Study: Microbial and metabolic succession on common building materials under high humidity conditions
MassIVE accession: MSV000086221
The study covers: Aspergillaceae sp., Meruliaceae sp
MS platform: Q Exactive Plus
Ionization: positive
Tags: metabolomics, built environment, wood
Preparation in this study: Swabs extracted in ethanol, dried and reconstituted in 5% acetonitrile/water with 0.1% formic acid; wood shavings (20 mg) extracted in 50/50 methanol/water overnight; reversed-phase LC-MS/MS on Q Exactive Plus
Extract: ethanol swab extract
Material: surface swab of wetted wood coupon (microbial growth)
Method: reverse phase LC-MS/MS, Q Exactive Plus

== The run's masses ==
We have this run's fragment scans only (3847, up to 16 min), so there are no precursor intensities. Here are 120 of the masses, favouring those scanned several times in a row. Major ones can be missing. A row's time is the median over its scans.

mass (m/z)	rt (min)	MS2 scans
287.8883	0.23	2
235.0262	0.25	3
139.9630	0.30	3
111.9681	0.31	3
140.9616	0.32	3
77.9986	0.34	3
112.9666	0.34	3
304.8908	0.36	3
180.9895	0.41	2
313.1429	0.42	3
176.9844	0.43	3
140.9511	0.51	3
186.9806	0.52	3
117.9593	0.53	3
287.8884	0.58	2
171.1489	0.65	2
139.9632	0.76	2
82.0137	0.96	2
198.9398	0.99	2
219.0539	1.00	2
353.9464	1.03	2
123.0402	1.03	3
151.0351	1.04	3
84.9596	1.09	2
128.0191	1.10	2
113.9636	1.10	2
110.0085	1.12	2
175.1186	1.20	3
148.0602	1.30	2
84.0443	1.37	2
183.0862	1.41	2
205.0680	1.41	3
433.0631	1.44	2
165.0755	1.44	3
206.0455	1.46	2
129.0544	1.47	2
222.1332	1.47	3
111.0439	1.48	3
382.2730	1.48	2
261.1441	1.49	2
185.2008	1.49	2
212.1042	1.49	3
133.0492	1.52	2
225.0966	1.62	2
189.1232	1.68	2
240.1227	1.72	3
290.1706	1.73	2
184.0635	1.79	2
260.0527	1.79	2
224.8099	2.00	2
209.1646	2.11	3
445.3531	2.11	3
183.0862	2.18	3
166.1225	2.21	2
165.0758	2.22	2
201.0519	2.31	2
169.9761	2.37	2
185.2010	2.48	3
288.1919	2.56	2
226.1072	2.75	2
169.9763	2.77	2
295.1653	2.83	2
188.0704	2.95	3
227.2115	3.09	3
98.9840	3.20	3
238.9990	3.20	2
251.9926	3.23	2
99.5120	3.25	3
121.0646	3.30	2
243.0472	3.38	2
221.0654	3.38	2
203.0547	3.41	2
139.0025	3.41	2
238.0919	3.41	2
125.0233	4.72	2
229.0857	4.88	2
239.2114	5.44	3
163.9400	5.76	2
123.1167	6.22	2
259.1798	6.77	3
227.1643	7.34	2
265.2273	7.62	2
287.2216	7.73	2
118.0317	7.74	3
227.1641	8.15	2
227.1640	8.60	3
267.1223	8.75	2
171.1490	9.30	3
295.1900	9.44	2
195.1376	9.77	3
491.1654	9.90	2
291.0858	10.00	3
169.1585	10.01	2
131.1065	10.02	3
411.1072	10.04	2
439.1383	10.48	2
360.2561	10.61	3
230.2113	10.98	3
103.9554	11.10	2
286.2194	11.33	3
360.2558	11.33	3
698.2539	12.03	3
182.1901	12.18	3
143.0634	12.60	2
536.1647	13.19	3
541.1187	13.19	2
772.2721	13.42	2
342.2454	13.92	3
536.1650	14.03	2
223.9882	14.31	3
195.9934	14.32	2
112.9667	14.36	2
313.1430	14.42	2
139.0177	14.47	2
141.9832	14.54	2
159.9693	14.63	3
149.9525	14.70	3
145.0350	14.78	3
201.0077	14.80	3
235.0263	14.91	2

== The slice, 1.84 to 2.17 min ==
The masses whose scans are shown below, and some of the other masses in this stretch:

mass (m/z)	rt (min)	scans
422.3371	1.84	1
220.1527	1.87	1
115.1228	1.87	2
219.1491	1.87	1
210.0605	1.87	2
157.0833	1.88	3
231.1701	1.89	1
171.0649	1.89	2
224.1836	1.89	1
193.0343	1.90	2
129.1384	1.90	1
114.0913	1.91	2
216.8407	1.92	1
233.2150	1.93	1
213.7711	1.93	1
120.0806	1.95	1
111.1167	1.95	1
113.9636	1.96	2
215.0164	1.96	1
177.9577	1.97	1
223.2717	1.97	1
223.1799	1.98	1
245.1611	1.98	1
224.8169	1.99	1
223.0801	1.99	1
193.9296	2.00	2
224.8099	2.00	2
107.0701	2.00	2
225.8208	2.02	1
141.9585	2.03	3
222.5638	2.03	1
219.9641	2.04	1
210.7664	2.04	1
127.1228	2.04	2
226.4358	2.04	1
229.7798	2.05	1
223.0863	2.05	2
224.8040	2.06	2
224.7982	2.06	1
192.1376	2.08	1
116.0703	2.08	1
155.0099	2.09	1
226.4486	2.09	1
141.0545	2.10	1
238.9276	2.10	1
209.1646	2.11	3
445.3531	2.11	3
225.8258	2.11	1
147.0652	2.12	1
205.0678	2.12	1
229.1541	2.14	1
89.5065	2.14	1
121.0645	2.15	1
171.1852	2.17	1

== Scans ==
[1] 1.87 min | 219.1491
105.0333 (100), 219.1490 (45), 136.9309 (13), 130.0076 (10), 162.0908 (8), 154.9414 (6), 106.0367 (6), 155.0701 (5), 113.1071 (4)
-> C13H19N2O+; most likely C13H18N2O as [M+H]+. No structure assigned. (p = 1.00). Likely class: Benzene and substituted derivatives.
Annotated peaks: 105.0333 C7H5O+ loss of C6H14N2 | 113.1071 C6H13N2+ loss of C7H6O | 162.0908 C10H12NO+ loss of C3H7N | 219.1490 C13H19N2O+ (precursor)
Candidates for C13H18N2O [M+H]+, with the chance of each: (3,5-dimethylpiperazin-1-yl)-phenylmethanone, CC1CN(C(=O)c2ccccc2)CC(C)N1, p=0.07 | (2,5-dimethylpiperazin-1-yl)-phenylmethanone, CC1CN(C(=O)c2ccccc2)C(C)CN1, p=0.04 | none of these, p=0.89

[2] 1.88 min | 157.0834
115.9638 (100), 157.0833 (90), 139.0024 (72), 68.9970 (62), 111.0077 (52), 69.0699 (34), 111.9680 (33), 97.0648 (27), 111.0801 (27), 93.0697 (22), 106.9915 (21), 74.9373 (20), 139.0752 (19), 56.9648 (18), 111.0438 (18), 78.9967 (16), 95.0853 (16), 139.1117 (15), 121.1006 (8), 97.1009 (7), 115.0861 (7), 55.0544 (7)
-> Best ion formula, uncertain: C6H14NaO3+. A better scan would help confirm this. Much of the strong signal is not assigned to this ion.

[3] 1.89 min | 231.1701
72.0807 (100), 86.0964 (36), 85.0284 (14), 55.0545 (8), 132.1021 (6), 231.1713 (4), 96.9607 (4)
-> Neutral formula C11H22N2O3 ([M+H]+); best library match ValylIsoleucine, SMILES CCC(C)C(NC(=O)C(N)C(C)C)C(=O)O. A positional isomer or stereoisomer could give the same spectrum.
Annotated peaks: 55.0545 C4H7+ loss of C7H16N2O3 | 72.0807 C4H10N+ loss of C7H13NO3 | 86.0964 C5H12N+ loss of C6H11NO3 | 132.1021 C6H14NO2+ loss of C5H9NO | 231.1713 C11H23N2O3+ (precursor)

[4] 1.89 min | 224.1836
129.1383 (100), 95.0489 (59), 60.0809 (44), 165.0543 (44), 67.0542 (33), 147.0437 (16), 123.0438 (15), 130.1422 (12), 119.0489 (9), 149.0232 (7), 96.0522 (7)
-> C13H23N2O+; most likely C13H22N2O as [M+H]+. No structure assigned. The selected precursor is its M+1 isotope peak. (p = 0.91)

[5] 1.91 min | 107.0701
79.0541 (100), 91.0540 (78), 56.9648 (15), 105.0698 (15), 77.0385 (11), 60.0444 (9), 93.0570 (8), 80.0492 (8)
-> The ion is C4H11O3+. Much of the strong signal is not assigned to this ion.

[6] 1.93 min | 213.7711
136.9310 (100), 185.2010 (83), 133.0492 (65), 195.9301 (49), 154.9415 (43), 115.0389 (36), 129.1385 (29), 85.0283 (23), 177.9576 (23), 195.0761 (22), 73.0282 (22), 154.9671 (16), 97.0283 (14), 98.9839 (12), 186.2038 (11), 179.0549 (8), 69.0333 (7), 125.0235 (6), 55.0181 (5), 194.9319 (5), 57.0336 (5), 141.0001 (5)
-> No annotation.

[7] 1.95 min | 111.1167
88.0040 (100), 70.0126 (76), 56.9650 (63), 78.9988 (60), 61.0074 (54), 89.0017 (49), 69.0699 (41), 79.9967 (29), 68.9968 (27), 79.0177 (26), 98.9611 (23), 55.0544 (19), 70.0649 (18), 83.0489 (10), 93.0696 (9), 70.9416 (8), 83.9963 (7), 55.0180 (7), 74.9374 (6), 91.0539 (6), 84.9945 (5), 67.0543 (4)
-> Precursor loses C3H6 to 69.0699, C4H8 to 55.0544. By mass alone: 69.0699 C5H9+, 55.0544 C4H7+.

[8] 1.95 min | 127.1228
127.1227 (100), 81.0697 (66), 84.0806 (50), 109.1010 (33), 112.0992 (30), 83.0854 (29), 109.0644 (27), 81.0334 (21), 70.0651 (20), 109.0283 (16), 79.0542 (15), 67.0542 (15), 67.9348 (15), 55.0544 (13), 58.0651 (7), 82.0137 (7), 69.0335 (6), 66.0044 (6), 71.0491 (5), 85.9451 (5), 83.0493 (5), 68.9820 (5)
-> The ion is C7H15N2+. (p = 0.99).
Annotated peaks: 55.0544 C4H7+ loss of C3H8N2 | 58.0651 C3H8N+ loss of C4H7N | 67.0542 C5H7+ loss of C2H8N2 | 70.0651 C4H8N+ loss of C3H7N | 81.0697 C6H9+ loss of CH6N2 | 83.0854 C6H11+ loss of CH4N2 | 84.0806 C5H10N+ loss of C2H5N | 127.1227 C7H15N2+ (precursor)

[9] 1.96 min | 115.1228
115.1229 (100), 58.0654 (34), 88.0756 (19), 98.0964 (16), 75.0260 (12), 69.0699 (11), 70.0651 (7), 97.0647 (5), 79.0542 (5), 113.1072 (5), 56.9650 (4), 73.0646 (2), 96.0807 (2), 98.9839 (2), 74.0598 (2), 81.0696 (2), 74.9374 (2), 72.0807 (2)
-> The ion is C6H15N2+. (p = 0.95).
Annotated peaks: 58.0654 C3H8N+ loss of C3H7N | 69.0699 C5H9+ loss of CH6N2 | 70.0651 C4H8N+ loss of C2H7N | 72.0807 C4H10N+ loss of C2H5N | 98.0964 C6H12N+ loss of NH3 | 115.1229 C6H15N2+ (precursor)

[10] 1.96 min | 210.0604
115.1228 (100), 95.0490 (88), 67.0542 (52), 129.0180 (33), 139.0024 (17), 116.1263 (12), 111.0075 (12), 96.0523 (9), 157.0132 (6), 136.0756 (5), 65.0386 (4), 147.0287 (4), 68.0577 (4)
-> The ion is C6H12NO7+.

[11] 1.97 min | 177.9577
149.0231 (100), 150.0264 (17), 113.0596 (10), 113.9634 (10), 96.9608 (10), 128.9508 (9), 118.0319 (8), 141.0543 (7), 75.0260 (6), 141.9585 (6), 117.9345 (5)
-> No annotation.

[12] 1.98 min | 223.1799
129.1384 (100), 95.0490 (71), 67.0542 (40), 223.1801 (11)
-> The ion is C13H23N2O+. (p = 0.99).
Annotated peaks: 67.0542 C5H7+ loss of C8H16N2O | 95.0490 C6H7O+ loss of C7H16N2 | 129.1384 C7H17N2+ loss of C6H6O | 223.1801 C13H23N2O+ (precursor)

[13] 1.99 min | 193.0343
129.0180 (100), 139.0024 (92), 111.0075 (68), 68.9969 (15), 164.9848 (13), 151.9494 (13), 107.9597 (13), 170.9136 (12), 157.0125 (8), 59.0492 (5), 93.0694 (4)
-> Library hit: Citric acid; C6H8O7; [M+H]+; OC(=O)CC(O)(CC(=O)O)C(=O)O.
Annotated peaks: 68.9969 C3HO2+ loss of C3H8O5 | 111.0075 C5H3O3+ | 129.0180 C5H5O4+ loss of CH2O2 + H2O | 157.0125 C6H5O5+ loss of 2 H2O

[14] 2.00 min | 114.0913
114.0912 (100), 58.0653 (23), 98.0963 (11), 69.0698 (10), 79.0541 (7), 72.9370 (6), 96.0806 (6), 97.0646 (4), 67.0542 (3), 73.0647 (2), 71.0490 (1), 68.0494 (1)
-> The ion is C6H12NO+. (p = 1.00).
Annotated peaks: 58.0653 C3H8N+ loss of C3H4O | 67.0542 C5H7+ loss of CH5NO | 68.0494 C4H6N+ loss of C2H6O | 69.0698 C5H9+ loss of CH3NO | 71.0490 C4H7O+ loss of C2H5N | 73.0647 C4H9O+ loss of C2H3N | 79.0541 C6H7+ loss of H2O + NH3 | 96.0806 C6H10N+ loss of H2O | 97.0646 C6H9O+ loss of NH3 | 114.0912 C6H12NO+ (precursor)

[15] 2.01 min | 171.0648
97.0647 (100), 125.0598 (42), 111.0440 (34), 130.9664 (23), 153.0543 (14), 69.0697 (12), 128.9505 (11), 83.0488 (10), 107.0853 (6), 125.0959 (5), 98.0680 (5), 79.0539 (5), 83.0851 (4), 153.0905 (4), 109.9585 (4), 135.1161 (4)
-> The ion is C8H11O4+. (p = 1.00).
Annotated peaks: 69.0697 C5H9+ loss of C3H2O4 | 79.0539 C6H7+ loss of C2H4O4 | 83.0488 C5H7O+ loss of C3H4O3 | 83.0851 C6H11+ loss of C2O4 | 97.0647 C6H9O+ loss of C2H2O3 | 111.0440 C6H7O2+ loss of C2H4O2 | 125.0598 C7H9O2+ loss of CH2O2 | 153.0543 C8H9O3+ loss of H2O

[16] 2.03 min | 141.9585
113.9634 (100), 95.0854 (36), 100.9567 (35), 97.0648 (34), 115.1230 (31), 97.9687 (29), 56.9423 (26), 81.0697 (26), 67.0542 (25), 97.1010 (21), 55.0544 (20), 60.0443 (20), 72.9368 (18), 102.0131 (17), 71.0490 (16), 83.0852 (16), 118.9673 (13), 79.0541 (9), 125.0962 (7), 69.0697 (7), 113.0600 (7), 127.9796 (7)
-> Probably not a sample metabolite as such: iron adduct ion, FeC3H4NO2+. (p = 0.97)

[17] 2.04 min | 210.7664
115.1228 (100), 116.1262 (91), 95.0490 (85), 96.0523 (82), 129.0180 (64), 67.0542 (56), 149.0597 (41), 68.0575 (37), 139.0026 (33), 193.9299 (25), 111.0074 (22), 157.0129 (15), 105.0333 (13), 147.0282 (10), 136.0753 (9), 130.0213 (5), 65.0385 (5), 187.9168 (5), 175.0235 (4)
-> Not annotated.

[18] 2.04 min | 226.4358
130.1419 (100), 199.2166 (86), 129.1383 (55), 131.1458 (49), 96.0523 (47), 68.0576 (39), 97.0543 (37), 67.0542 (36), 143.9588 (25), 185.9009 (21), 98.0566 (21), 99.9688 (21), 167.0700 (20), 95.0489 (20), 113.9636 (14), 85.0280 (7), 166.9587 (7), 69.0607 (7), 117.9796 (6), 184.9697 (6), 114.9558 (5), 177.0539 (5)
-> No confident match or formula.

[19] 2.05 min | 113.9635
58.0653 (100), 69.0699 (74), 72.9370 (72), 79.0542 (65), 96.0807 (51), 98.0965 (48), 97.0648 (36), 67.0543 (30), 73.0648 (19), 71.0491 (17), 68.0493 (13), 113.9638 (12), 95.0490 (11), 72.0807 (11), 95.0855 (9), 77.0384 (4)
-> No annotation.

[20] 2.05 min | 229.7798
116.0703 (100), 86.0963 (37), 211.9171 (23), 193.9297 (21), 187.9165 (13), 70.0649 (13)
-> Not annotated.

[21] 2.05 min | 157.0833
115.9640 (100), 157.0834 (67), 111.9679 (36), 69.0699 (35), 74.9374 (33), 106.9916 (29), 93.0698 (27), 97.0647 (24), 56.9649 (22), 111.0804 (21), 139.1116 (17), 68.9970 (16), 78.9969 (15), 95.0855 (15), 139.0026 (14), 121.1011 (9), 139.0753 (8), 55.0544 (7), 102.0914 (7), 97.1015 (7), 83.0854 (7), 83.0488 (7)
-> Best ion formula, uncertain: C6H14NaO3+. A better scan would help confirm this. Much of the strong signal is not assigned to this ion.

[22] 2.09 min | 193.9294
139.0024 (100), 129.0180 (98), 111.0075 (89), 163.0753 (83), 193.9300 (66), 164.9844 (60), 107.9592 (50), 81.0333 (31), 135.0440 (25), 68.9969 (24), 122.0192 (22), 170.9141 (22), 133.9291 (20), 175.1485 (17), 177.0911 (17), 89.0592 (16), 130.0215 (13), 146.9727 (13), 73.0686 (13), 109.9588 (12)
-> No confident match or formula.

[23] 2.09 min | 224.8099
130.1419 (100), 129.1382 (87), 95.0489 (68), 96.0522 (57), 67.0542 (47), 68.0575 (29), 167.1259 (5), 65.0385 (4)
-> Not annotated.

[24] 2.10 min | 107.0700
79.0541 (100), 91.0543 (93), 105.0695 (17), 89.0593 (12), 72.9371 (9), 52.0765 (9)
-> The ion is C4H11O3+. Much of the strong signal is not assigned to this ion.

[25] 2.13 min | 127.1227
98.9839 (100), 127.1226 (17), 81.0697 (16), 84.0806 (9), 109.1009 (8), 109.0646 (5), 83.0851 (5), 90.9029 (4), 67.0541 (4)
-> C7H15N2+; most likely C7H14N2 as [M+H]+. No structure assigned. Much of the strong signal is not assigned to this ion.

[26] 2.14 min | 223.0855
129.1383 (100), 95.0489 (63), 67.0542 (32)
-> By mass alone: 95.0489 C6H7O+, 67.0542 C5H7+.

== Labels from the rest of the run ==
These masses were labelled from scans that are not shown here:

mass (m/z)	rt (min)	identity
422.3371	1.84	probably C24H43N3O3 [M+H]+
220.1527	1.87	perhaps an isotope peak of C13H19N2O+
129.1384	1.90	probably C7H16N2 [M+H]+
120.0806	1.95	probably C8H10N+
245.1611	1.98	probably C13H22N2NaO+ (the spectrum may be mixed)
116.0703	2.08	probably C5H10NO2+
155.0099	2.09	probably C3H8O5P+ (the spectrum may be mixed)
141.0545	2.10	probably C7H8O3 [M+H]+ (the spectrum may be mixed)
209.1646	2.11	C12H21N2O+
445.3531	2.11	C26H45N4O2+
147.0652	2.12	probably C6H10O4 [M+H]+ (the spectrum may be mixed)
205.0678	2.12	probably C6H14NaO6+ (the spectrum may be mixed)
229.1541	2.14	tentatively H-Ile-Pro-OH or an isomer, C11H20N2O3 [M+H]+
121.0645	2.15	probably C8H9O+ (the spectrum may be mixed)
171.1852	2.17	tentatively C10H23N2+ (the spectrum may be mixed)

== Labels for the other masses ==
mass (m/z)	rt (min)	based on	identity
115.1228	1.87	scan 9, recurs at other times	C6H15N2+ (perhaps background, or a peak's tail)
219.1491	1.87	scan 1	probably C13H18N2O [M+H]+
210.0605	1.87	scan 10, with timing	probably [M+NH4]+ of the molecule that gives 193.0343 (putatively Citric acid)
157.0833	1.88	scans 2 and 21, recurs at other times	tentatively C6H14NaO3+ (the spectrum may be mixed) (perhaps background, or a peak's tail)
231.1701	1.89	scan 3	putatively ValylIsoleucine or an isomer, C11H22N2O3 [M+H]+
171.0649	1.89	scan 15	C8H11O4+
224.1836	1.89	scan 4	perhaps an isotope peak of C13H23N2O+
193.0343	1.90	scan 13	putatively Citric acid, C6H8O7 [M+H]+
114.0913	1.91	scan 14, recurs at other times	C6H12NO+ (perhaps background, or a peak's tail)
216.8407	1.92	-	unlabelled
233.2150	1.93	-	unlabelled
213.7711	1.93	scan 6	unlabelled
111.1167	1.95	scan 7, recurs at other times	unlabelled (perhaps background, or a peak's tail)
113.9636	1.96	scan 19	unlabelled
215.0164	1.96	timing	probably [M+Na]+ of the molecule that gives 193.0343 (putatively Citric acid)
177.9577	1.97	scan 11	unlabelled
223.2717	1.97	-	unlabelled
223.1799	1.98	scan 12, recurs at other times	C13H23N2O+ (perhaps background, or a peak's tail)
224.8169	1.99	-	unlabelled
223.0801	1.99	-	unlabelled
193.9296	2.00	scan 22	unlabelled
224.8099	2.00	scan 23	unlabelled
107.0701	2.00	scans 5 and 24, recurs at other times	probably C4H11O3+ (the spectrum may be mixed) (perhaps background, or a peak's tail)
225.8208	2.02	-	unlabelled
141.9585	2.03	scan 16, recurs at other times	probably an iron adduct ion (perhaps background, or a peak's tail)
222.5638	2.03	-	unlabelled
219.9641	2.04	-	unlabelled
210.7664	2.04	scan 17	unlabelled
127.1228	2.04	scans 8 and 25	probably C7H14N2 [M+H]+ (the spectrum may be mixed)
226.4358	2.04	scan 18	unlabelled
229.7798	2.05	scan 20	unlabelled
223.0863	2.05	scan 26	unlabelled
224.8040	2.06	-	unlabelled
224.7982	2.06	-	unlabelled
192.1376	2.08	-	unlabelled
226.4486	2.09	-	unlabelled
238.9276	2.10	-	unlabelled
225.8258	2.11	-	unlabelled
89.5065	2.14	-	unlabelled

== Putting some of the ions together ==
- At 1.90 min, 3 masses probably come from one molecule, putatively Citric acid (C6H8O7): 193.0343 [M+H]+, 215.0164 [M+Na]+ and 210.0605 [M+NH4]+.